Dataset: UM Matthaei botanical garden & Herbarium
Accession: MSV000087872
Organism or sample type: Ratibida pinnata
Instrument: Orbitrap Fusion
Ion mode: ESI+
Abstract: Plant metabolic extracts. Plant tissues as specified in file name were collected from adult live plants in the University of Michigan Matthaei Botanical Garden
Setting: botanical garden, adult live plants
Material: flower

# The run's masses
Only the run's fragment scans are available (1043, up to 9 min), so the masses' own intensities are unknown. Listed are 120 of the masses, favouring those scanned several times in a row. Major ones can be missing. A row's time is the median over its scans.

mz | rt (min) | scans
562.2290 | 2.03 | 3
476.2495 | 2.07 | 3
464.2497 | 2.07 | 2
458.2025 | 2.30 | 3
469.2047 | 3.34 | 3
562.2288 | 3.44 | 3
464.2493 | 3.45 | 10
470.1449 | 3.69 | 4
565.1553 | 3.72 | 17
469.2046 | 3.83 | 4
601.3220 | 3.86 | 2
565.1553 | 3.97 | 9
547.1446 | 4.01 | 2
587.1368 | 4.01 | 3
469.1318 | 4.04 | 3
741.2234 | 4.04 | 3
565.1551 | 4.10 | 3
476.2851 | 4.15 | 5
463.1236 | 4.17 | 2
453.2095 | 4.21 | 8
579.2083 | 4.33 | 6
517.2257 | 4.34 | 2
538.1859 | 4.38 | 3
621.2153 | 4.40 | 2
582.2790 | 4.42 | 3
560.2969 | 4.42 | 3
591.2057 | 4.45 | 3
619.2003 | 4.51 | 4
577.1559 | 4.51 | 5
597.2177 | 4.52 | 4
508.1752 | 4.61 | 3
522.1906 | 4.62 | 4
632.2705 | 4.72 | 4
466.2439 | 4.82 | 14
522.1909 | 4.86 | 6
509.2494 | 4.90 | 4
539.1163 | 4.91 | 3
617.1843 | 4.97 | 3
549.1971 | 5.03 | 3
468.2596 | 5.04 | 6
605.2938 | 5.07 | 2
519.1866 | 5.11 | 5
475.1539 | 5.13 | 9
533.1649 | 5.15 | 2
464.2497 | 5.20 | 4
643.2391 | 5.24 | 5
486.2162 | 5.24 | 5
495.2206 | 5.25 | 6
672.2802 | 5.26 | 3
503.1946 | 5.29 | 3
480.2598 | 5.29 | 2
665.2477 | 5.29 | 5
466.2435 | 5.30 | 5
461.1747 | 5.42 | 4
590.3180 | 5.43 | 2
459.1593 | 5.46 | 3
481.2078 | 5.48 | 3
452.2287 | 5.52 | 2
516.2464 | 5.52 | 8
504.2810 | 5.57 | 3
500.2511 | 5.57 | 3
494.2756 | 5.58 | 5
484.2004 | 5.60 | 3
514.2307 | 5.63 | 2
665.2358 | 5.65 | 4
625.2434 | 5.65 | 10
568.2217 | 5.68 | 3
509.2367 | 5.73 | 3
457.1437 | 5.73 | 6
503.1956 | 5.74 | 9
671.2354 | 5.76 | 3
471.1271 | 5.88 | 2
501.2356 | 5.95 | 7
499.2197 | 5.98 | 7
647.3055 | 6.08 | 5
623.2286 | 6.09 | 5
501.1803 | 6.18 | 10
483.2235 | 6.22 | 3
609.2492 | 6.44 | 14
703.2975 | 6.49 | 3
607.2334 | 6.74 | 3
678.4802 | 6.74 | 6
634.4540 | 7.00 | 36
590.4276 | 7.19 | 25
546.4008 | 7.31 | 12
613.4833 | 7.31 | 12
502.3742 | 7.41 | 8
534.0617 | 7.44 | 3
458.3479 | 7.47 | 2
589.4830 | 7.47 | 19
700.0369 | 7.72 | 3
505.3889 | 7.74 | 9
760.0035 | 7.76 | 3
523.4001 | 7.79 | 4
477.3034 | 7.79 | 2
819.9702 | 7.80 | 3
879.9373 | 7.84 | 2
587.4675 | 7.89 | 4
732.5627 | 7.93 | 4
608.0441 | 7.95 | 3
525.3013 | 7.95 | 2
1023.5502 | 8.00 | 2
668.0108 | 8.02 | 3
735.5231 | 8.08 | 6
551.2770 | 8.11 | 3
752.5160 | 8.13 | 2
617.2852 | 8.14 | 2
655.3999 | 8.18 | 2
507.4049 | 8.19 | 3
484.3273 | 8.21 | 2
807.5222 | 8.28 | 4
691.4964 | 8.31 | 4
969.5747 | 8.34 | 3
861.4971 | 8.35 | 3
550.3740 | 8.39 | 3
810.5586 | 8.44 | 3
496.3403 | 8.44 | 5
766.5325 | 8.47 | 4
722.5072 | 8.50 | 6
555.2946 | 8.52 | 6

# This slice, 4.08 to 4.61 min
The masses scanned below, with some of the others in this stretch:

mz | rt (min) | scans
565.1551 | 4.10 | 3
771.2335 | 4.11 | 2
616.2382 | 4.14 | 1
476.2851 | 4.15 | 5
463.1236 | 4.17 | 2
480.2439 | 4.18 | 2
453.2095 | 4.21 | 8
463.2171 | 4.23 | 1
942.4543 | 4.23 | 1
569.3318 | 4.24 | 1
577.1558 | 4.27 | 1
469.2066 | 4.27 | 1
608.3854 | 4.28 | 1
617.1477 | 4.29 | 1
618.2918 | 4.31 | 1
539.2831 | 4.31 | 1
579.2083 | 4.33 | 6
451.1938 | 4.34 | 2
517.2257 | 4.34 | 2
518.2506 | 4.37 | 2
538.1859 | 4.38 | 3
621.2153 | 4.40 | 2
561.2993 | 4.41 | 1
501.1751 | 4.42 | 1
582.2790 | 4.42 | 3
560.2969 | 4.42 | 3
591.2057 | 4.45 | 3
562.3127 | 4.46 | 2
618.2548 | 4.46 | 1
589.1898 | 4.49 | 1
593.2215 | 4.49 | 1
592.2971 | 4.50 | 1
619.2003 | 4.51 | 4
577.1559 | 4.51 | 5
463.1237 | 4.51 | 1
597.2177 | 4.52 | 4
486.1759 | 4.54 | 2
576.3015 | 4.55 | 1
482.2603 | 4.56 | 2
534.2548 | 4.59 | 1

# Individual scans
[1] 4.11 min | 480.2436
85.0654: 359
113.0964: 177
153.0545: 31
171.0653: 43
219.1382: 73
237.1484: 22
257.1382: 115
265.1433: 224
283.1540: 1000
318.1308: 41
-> C21H38NO11+; most likely C21H34O11 as [M+NH4]+. No structure assigned.
Annotated peaks:
  283.1540 = C15H23O5+
  257.1382 = C13H21O5+
  219.1382 = C14H19O2+
  171.0653 = C8H11O4+
  113.0964 = C7H13O+
  85.0654 = C5H9O+

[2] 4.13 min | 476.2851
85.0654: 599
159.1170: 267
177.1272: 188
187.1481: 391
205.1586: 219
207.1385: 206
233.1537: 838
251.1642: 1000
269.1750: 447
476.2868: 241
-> C23H42NO9+; most likely C23H38O9 as [M+NH4]+. No structure assigned.
Annotated peaks:
  476.2868 = precursor
  269.1750 = C15H25O4+
  251.1642 = C15H23O3+
  233.1537 = C15H21O2+
  207.1385 = C13H19O2+
  205.1586 = C14H21O+
  187.1481 = C14H19+
  177.1272 = C12H17O+
  159.1170 = C12H15+
  85.0654 = C5H9O+

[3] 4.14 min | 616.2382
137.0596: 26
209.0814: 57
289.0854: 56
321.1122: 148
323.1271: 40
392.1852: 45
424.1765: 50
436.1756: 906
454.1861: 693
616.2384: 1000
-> Ion formula probably C31H38NO12+.
Annotated peaks:
  616.2384 = precursor
  454.1861 = C25H28NO7+
  436.1756 = C25H26NO6+
  424.1765 = C24H26NO6+
  392.1852 = C24H26NO4+
  323.1271 = C20H19O4+
  321.1122 = C20H17O4+
  289.0854 = C19H13O3+
  209.0814 = C11H13O4+

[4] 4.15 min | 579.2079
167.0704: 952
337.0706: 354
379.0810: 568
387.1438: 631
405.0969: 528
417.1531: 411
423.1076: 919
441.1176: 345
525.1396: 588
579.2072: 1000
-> Ion formula C28H35O13+; adduct and structure open. A better scan would help confirm this.

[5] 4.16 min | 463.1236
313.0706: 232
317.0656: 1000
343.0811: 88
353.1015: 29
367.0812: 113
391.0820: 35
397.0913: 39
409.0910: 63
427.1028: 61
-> Ion formula C22H23O11+; adduct and structure open. Class: Flavonoids.
Annotated peaks:
  427.1028 = C22H19O9+ (2 H2O lost)
  409.0910 = C22H17O8+ (3 H2O lost)
  367.0812 = C20H15O7+
  343.0811 = C18H15O7+
  317.0656 = C16H13O7+
  313.0706 = C17H13O6+

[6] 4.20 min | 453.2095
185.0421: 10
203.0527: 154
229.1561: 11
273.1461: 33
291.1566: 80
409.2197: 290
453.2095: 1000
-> C21H34NaO9+; most likely C21H34O9 as [M+Na]+. No structure assigned.
Annotated peaks:
  453.2095 = precursor
  409.2197 = C20H34NaO7+ (CO2 lost)
  291.1566 = C15H24NaO4+
  273.1461 = C15H22NaO3+
  203.0527 = C6H12NaO6+

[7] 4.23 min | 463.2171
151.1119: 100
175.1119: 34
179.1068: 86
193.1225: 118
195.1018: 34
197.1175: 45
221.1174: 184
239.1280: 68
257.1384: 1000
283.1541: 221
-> Elutes with scan 1, and together they fit one molecule, C21H34O11, as [M+NH4]+ there and [M+H]+ here. The ion is then C21H35O11+.
Annotated peaks:
  283.1541 = C15H23O5+
  257.1384 = C13H21O5+
  239.1280 = C13H19O4+
  221.1174 = C13H17O3+
  197.1175 = C11H17O3+
  193.1225 = C12H17O2+
  179.1068 = C11H15O2+
  151.1119 = C10H15O+

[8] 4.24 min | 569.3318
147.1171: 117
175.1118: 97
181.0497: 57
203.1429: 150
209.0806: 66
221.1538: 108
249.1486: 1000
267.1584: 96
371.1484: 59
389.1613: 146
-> Ion formula probably C30H49O10+.
Annotated peaks:
  267.1584 = C15H23O4+
  249.1486 = C15H21O3+
  221.1538 = C14H21O2+
  209.0806 = C11H13O4+
  203.1429 = C14H19O+
  181.0497 = C9H9O4+
  175.1118 = C12H15O+
  147.1171 = C11H15+

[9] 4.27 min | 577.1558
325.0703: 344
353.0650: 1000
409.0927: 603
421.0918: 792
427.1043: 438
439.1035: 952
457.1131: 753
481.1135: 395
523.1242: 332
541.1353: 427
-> Ion formula C27H29O14+; adduct and structure open.
Annotated peaks:
  541.1353 = C27H25O12+ (2 H2O lost)
  523.1242 = C27H23O11+ (3 H2O lost)
  481.1135 = C25H21O10+
  457.1131 = C23H21O10+
  439.1035 = C23H19O9+
  427.1043 = C22H19O9+
  409.0927 = C22H17O8+
  353.0650 = C19H13O7+
  325.0703 = C18H13O6+
Possible structures for C27H30O15 [M+H-H2O]+ (probability):
  Vicenin 2, O=c1cc(-c2ccc(O)cc2)oc2c(C3OC(CO)C(O)C(O)C3O)c(O)c(C3OC(CO)C(O)C(O)C3O)c(O)c12 0.20
  O=c1c(-c2ccc(O)cc2)coc2c(C3OC(CO)C(O)C(O)C3O)c(O)c(C3OC(CO)C(O)C(O)C3O)c(O)c12 0.06
  none of these 0.74

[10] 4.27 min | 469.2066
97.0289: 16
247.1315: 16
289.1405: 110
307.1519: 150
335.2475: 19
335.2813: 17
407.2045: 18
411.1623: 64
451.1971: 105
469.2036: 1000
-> Ion formula probably C21H34NaO10+. A better scan would help confirm this.
Annotated peaks:
  469.2036 = precursor
  411.1623 = C18H28NaO9+ (C3H6O lost)
  407.2045 = C20H32NaO7+ (CH2O3 lost)
  307.1519 = C15H24NaO5+
  289.1405 = C15H22NaO4+
  247.1315 = C13H20NaO3+
  97.0289 = C5H5O2+

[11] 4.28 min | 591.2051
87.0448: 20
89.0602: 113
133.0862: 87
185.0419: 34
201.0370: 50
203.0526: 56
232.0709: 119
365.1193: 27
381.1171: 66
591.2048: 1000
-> C27H36NaO13+; most likely C27H36O13 as [M+Na]+. No structure assigned.
Annotated peaks:
  591.2048 = precursor
  365.1193 = C16H22NaO8+
  232.0709 = C11H13NaO4+•
  203.0526 = C6H12NaO6+
  201.0370 = C6H10NaO6+
  185.0419 = C6H10NaO5+
  133.0862 = C6H13O3+
  89.0602 = C4H9O2+
  87.0448 = C4H7O2+
Possible structures for C27H36O13 [M+Na]+ (probability):
  Citrusin B, COc1cc(C(O)C(CO)Oc2c(OC)cc(C=CCO)cc2OC)ccc1OC1OC(CO)C(O)C(O)C1O 0.17
  COc1cc(C(O)C(COC2OC(CO)C(O)C(O)C2O)Oc2c(OC)cc(CC=CO)cc2OC)ccc1O 0.14
  Guaiacylglycerol beta-sinapyl ether 7-O-glucoside, COc1cc(C(OC2OC(CO)C(O)C(O)C2O)C(CO)Oc2c(OC)cc(C=CCO)cc2OC)ccc1O 0.12
  none of these 0.57

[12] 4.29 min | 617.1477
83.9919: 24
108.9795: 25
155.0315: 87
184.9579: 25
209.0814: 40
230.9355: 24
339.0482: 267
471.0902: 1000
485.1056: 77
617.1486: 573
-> [M+Na]+ of C27H30O15; a weak lead is COc1c(-c2ccc(O)c(OC3OCC(O)C(O)C3O)c2)oc2cc(OC3OC(C)C(O)C(O)C3O)cc(O)c2c1=O or something close to it.
Annotated peaks:
  617.1486 = precursor
  485.1056 = C22H22NaO11+
  471.0902 = C21H20NaO11+
  339.0482 = C16H12NaO7+
  155.0315 = C5H8NaO4+

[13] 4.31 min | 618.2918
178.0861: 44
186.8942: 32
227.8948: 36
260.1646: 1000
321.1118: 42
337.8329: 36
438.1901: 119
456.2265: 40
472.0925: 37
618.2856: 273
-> Ion formula probably C29H46NO13+. The selected precursor is its M+2 isotope peak.

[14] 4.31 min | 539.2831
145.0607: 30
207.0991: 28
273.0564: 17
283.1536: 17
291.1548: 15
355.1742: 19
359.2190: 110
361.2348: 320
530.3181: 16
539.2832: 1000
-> Ion formula probably C26H44NaO10+.
Annotated peaks:
  539.2832 = precursor
  361.2348 = C20H34NaO4+
  359.2190 = C20H32NaO4+
  283.1536 = C15H23O5+
  207.0991 = C10H16NaO3+

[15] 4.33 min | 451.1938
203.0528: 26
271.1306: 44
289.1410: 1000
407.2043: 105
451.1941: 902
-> C21H32NaO9+; most likely C21H32O9 as [M+Na]+. No structure assigned.
Annotated peaks:
  451.1941 = precursor
  407.2043 = C20H32NaO7+ (CO2 lost)
  289.1410 = C15H22NaO4+
  271.1306 = C15H20NaO3+

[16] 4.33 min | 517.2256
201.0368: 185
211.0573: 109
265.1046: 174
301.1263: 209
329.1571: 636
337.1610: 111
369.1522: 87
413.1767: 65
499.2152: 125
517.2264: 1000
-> C22H38NaO12+; most likely C22H38O12 as [M+Na]+. No structure assigned.
Annotated peaks:
  517.2264 = precursor
  499.2152 = C22H36NaO11+ (H2O lost)
  413.1767 = C18H30NaO9+
  369.1522 = C16H26NaO8+
  337.1610 = C16H26NaO6+
  329.1571 = C14H26NaO7+
  301.1263 = C12H22NaO7+
  265.1046 = C12H18NaO5+
  211.0573 = C8H12NaO5+
  201.0368 = C6H10NaO6+

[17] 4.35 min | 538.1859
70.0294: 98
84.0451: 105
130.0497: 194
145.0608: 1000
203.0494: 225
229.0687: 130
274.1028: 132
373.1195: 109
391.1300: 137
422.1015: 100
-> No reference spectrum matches. Formula: undetermined. Small ions: 145.0608 C5H9N2O3+, 130.0497 C5H8NO3+, 84.0451 C4H6NO+, 70.0294 C3H4NO+.

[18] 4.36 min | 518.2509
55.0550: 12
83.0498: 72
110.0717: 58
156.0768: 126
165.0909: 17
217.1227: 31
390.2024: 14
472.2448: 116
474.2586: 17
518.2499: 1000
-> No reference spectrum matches. Tentative formulas, best first: C26H36N3O8+ 0.31. Neutral losses: CH2O2 to 472.2448. Small ions: 156.0768 C6H10N3O2+, 83.0498 C5H7O+, 55.0550 C4H7+.

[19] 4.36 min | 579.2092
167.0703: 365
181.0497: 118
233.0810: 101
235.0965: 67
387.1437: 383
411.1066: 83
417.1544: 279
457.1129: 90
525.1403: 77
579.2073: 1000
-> Ion formula probably C28H35O13+. A better scan would help confirm this.
Annotated peaks:
  579.2073 = precursor
  417.1544 = C22H25O8+
  387.1437 = C21H23O7+
  235.0965 = C13H15O4+
  233.0810 = C13H13O4+
  181.0497 = C9H9O4+
  167.0703 = C9H11O3+

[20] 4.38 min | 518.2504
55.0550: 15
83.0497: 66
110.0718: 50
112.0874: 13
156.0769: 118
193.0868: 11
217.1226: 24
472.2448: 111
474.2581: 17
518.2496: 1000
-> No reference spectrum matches. Tentative formulas, best first: C26H36N3O8+ 0.44. Neutral losses: CH2O2 to 472.2448. Small ions: 156.0769 C6H10N3O2+, 83.0497 C5H7O+, 55.0550 C4H7+.

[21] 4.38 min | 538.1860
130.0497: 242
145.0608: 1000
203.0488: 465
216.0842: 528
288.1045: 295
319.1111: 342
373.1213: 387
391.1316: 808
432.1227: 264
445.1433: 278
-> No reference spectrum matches. Tentative formulas, best first: C24H32N3O9S+ 0.22. Small ions: 145.0608 C5H9N2O3+, 130.0497 C5H8NO3+.

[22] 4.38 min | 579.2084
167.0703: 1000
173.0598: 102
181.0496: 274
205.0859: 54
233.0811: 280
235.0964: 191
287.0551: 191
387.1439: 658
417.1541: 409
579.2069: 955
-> Ion formula C28H35O13+; adduct and structure open.
Annotated peaks:
  579.2069 = precursor
  417.1541 = C22H25O8+
  387.1439 = C21H23O7+
  287.0551 = C15H11O6+
  235.0964 = C13H15O4+
  233.0811 = C13H13O4+
  205.0859 = C12H13O3+
  181.0496 = C9H9O4+
  173.0598 = C11H9O2+
  167.0703 = C9H11O3+
Possible structures for C28H36O14 [M+H-H2O]+ (probability):
  COc1cc(C2OCC3(OC4OC(CO)C(O)C(O)C4O)C(c4cc(OC)c(O)c(OC)c4)OCC23)cc(OC)c1O 0.15
  none of these 0.85

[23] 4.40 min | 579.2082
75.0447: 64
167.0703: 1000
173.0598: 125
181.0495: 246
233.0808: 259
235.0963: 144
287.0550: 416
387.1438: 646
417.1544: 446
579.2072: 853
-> Ion formula C28H35O13+; adduct and structure open.
Annotated peaks:
  579.2072 = precursor
  417.1544 = C22H25O8+
  387.1438 = C21H23O7+
  287.0550 = C15H11O6+
  235.0963 = C13H15O4+
  233.0808 = C13H13O4+
  181.0495 = C9H9O4+
  173.0598 = C11H9O2+
  167.0703 = C9H11O3+
  75.0447 = C3H7O2+

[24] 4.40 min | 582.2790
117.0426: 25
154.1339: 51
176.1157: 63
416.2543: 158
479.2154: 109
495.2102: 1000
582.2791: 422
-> Ion formula probably C25H44NO14+. A better scan would help confirm this.
Annotated peaks:
  582.2791 = precursor
  479.2154 = C24H33NO9+•

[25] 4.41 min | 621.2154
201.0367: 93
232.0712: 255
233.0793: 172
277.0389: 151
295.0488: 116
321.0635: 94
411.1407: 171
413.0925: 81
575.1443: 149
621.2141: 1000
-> C28H38NaO14+; most likely C28H38O14 as [M+Na]+. No structure assigned.
Annotated peaks:
  621.2141 = precursor
  411.1407 = C21H24NaO7+
  233.0793 = C11H14NaO4+
  232.0712 = C11H13NaO4+•
  201.0367 = C6H10NaO6+
Possible structures for C28H38O14 [M+Na]+ (probability):
  COc1cc(C(OC2OC(CO)C(O)C(O)C2O)C(CO)Oc2c(OC)cc(C=CCO)cc2OC)cc(OC)c1O 0.13
  COc1cc(C(O)C(COC2OC(CO)C(O)C(O)C2O)Oc2c(OC)cc(CC=CO)cc2OC)cc(OC)c1O 0.12
  none of these 0.75

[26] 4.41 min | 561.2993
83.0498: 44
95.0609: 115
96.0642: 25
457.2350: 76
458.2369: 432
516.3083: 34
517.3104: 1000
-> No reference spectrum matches. Tentative formulas, best first: C30H45N2O6S+ 0.24. Neutral losses: CO2 to 517.3104. Small ions: 95.0609 C5H7N2+.

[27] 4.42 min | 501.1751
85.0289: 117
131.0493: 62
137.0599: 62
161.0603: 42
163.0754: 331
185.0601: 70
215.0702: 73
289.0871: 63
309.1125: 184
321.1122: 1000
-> Ion formula C26H29O10+; adduct and structure open.
Annotated peaks:
  321.1122 = C20H17O4+
  309.1125 = C19H17O4+
  289.0871 = C19H13O3+
  215.0702 = C13H11O3+
  185.0601 = C12H9O2+
  163.0754 = C10H11O2+
  161.0603 = C10H9O2+
  137.0599 = C8H9O2+
  131.0493 = C9H7O+
  85.0289 = C4H5O2+

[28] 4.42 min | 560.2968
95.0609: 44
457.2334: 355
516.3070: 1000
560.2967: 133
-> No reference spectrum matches. Tentative formulas, best first: C29H42N3O8+ 0.17. Neutral losses: CO2 to 516.3070.

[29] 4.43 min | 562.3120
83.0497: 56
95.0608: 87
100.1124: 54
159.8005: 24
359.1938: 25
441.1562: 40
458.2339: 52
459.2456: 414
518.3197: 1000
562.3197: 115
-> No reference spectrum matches. Formula: undetermined. Small ions: 100.1124 C6H14N+, 95.0608 C5H7N2+, 83.0497 C5H7O+.

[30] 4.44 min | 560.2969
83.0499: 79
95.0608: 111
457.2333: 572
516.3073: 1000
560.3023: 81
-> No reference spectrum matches. Tentative formulas, best first: C29H42N3O8+ 0.15. Neutral losses: CO2 to 516.3073. Small ions: 95.0608 C5H7N2+, 83.0499 C5H7O+.

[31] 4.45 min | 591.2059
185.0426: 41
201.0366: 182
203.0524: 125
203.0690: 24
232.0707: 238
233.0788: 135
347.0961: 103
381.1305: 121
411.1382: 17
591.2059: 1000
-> C27H36NaO13+; most likely C27H36O13 as [M+Na]+. No structure assigned.
Annotated peaks:
  591.2059 = precursor
  381.1305 = C20H22NaO6+
  233.0788 = C11H14NaO4+
  232.0707 = C11H13NaO4+•
  203.0690 = C10H12NaO3+
  203.0524 = C6H12NaO6+
  201.0366 = C6H10NaO6+
  185.0426 = C6H10NaO5+
Possible structures for C27H36O13 [M+Na]+ (probability):
  Guaiacylglycerol beta-sinapyl ether 7-O-glucoside, COc1cc(C(OC2OC(CO)C(O)C(O)C2O)C(CO)Oc2c(OC)cc(C=CCO)cc2OC)ccc1O 0.46
  COc1cc(C=CCO)ccc1OC(CO)C(OC1OC(CO)C(O)C(O)C1O)c1cc(OC)c(O)c(OC)c1 0.13
  Citrusin B, COc1cc(C(O)C(CO)Oc2c(OC)cc(C=CCO)cc2OC)ccc1OC1OC(CO)C(O)C(O)C1O 0.06
  none of these 0.35

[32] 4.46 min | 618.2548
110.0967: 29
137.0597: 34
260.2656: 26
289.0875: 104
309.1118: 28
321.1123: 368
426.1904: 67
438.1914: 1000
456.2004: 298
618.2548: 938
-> C31H40NO12+; most likely C31H39NO12 as [M+H]+. No structure assigned.
Annotated peaks:
  618.2548 = precursor
  456.2004 = C25H30NO7+
  438.1914 = C25H28NO6+
  426.1904 = C24H28NO6+
  321.1123 = C20H17O4+
  289.0875 = C19H13O3+

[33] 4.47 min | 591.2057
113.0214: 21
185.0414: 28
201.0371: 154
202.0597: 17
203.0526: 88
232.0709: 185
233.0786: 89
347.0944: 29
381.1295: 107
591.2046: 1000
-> C27H36NaO13+; most likely C27H36O13 as [M+Na]+. No structure assigned.
Annotated peaks:
  591.2046 = precursor
  381.1295 = C20H22NaO6+
  347.0944 = C12H20NaO10+
  233.0786 = C11H14NaO4+
  232.0709 = C11H13NaO4+•
  203.0526 = C6H12NaO6+
  201.0371 = C6H10NaO6+
  185.0414 = C6H10NaO5+
  113.0214 = C3H6NaO3+
Possible structures for C27H36O13 [M+Na]+ (probability):
  Guaiacylglycerol beta-sinapyl ether 7-O-glucoside, COc1cc(C(OC2OC(CO)C(O)C(O)C2O)C(CO)Oc2c(OC)cc(C=CCO)cc2OC)ccc1O 0.46
  COc1cc(C=CCO)ccc1OC(CO)C(OC1OC(CO)C(O)C(O)C1O)c1cc(OC)c(O)c(OC)c1 0.13
  Citrusin B, COc1cc(C(O)C(CO)Oc2c(OC)cc(C=CCO)cc2OC)ccc1OC1OC(CO)C(O)C(O)C1O 0.06
  none of these 0.35

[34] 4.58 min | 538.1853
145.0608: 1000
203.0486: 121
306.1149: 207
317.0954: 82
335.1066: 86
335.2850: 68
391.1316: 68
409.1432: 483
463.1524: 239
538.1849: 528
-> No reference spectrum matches. Formula: undetermined. Neutral losses: C2H5NO2 to 463.1524, C5H7NO3 to 409.1432. Small ions: 145.0608 C5H9N2O3+.

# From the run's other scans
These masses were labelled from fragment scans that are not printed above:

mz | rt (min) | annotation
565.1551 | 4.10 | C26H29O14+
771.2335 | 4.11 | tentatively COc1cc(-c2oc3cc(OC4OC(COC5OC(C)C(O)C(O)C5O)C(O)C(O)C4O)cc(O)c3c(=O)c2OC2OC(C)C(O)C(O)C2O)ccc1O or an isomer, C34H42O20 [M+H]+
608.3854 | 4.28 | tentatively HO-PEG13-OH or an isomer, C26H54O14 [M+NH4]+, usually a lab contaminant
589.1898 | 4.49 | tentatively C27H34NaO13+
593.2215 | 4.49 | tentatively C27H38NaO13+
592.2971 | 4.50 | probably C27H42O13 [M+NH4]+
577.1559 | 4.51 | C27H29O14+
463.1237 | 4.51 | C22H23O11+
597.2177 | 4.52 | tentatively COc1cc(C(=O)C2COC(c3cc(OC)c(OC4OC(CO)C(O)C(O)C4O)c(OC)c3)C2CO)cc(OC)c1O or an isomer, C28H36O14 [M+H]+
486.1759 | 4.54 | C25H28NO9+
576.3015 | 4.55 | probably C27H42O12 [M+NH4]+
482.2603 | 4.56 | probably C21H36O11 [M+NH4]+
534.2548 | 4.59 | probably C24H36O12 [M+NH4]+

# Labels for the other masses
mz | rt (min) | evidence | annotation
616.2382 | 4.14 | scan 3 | tentatively C31H38NO12+
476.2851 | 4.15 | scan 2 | probably C23H38O9 [M+NH4]+
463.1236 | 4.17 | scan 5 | C22H23O11+
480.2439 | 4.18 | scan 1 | probably C21H34O11 [M+NH4]+
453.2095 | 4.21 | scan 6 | probably C21H34O9 [M+Na]+
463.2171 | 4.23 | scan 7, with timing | probably [M+H]+ of the molecule that gives 480.2439 (C21H34O11)
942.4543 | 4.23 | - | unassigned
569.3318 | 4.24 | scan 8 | tentatively C30H49O10+
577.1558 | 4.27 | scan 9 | C27H29O14+
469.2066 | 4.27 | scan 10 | tentatively C21H34NaO10+
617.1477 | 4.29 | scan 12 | tentatively COc1c(-c2ccc(O)c(OC3OCC(O)C(O)C3O)c2)oc2cc(OC3OC(C)C(O)C(O)C3O)cc(O)c2c1=O or an isomer, C27H30O15 [M+Na]+
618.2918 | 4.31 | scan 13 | perhaps an isotope peak of C29H46NO13+
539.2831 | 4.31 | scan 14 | tentatively C26H44NaO10+
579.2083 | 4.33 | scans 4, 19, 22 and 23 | probably C28H35O13+
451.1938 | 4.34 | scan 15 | probably C21H32O9 [M+Na]+
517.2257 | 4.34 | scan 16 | probably C22H38O12 [M+Na]+
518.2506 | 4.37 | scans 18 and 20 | unassigned
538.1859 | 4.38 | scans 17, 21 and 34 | unassigned
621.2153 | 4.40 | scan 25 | probably C28H38O14 [M+Na]+
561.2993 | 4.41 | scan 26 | unassigned
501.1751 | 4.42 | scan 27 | C26H29O10+
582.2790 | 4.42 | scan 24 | tentatively C25H44NO14+
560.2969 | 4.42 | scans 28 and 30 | unassigned
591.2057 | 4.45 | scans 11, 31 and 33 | probably C27H36O13 [M+Na]+
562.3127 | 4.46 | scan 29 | unassigned
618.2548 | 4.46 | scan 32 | probably C31H39NO12 [M+H]+
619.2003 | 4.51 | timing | probably [M+Na]+ of the molecule that gives 597.2177 (C28H36O14)

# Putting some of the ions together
- At 4.18 min, 2 masses probably come from one molecule, C21H34O11: 480.2439 [M+NH4]+ and 463.2171 [M+H]+.
- At 4.52 min, 2 masses probably come from one molecule, tentatively COc1cc(C(=O)C2COC(c3cc(OC)c(OC4OC(CO)C(O)C(O)C4O)c(OC)c3)C2CO)cc(OC)c1O or an isomer (C28H36O14): 597.2177 [M+H]+ and 619.2003 [M+Na]+.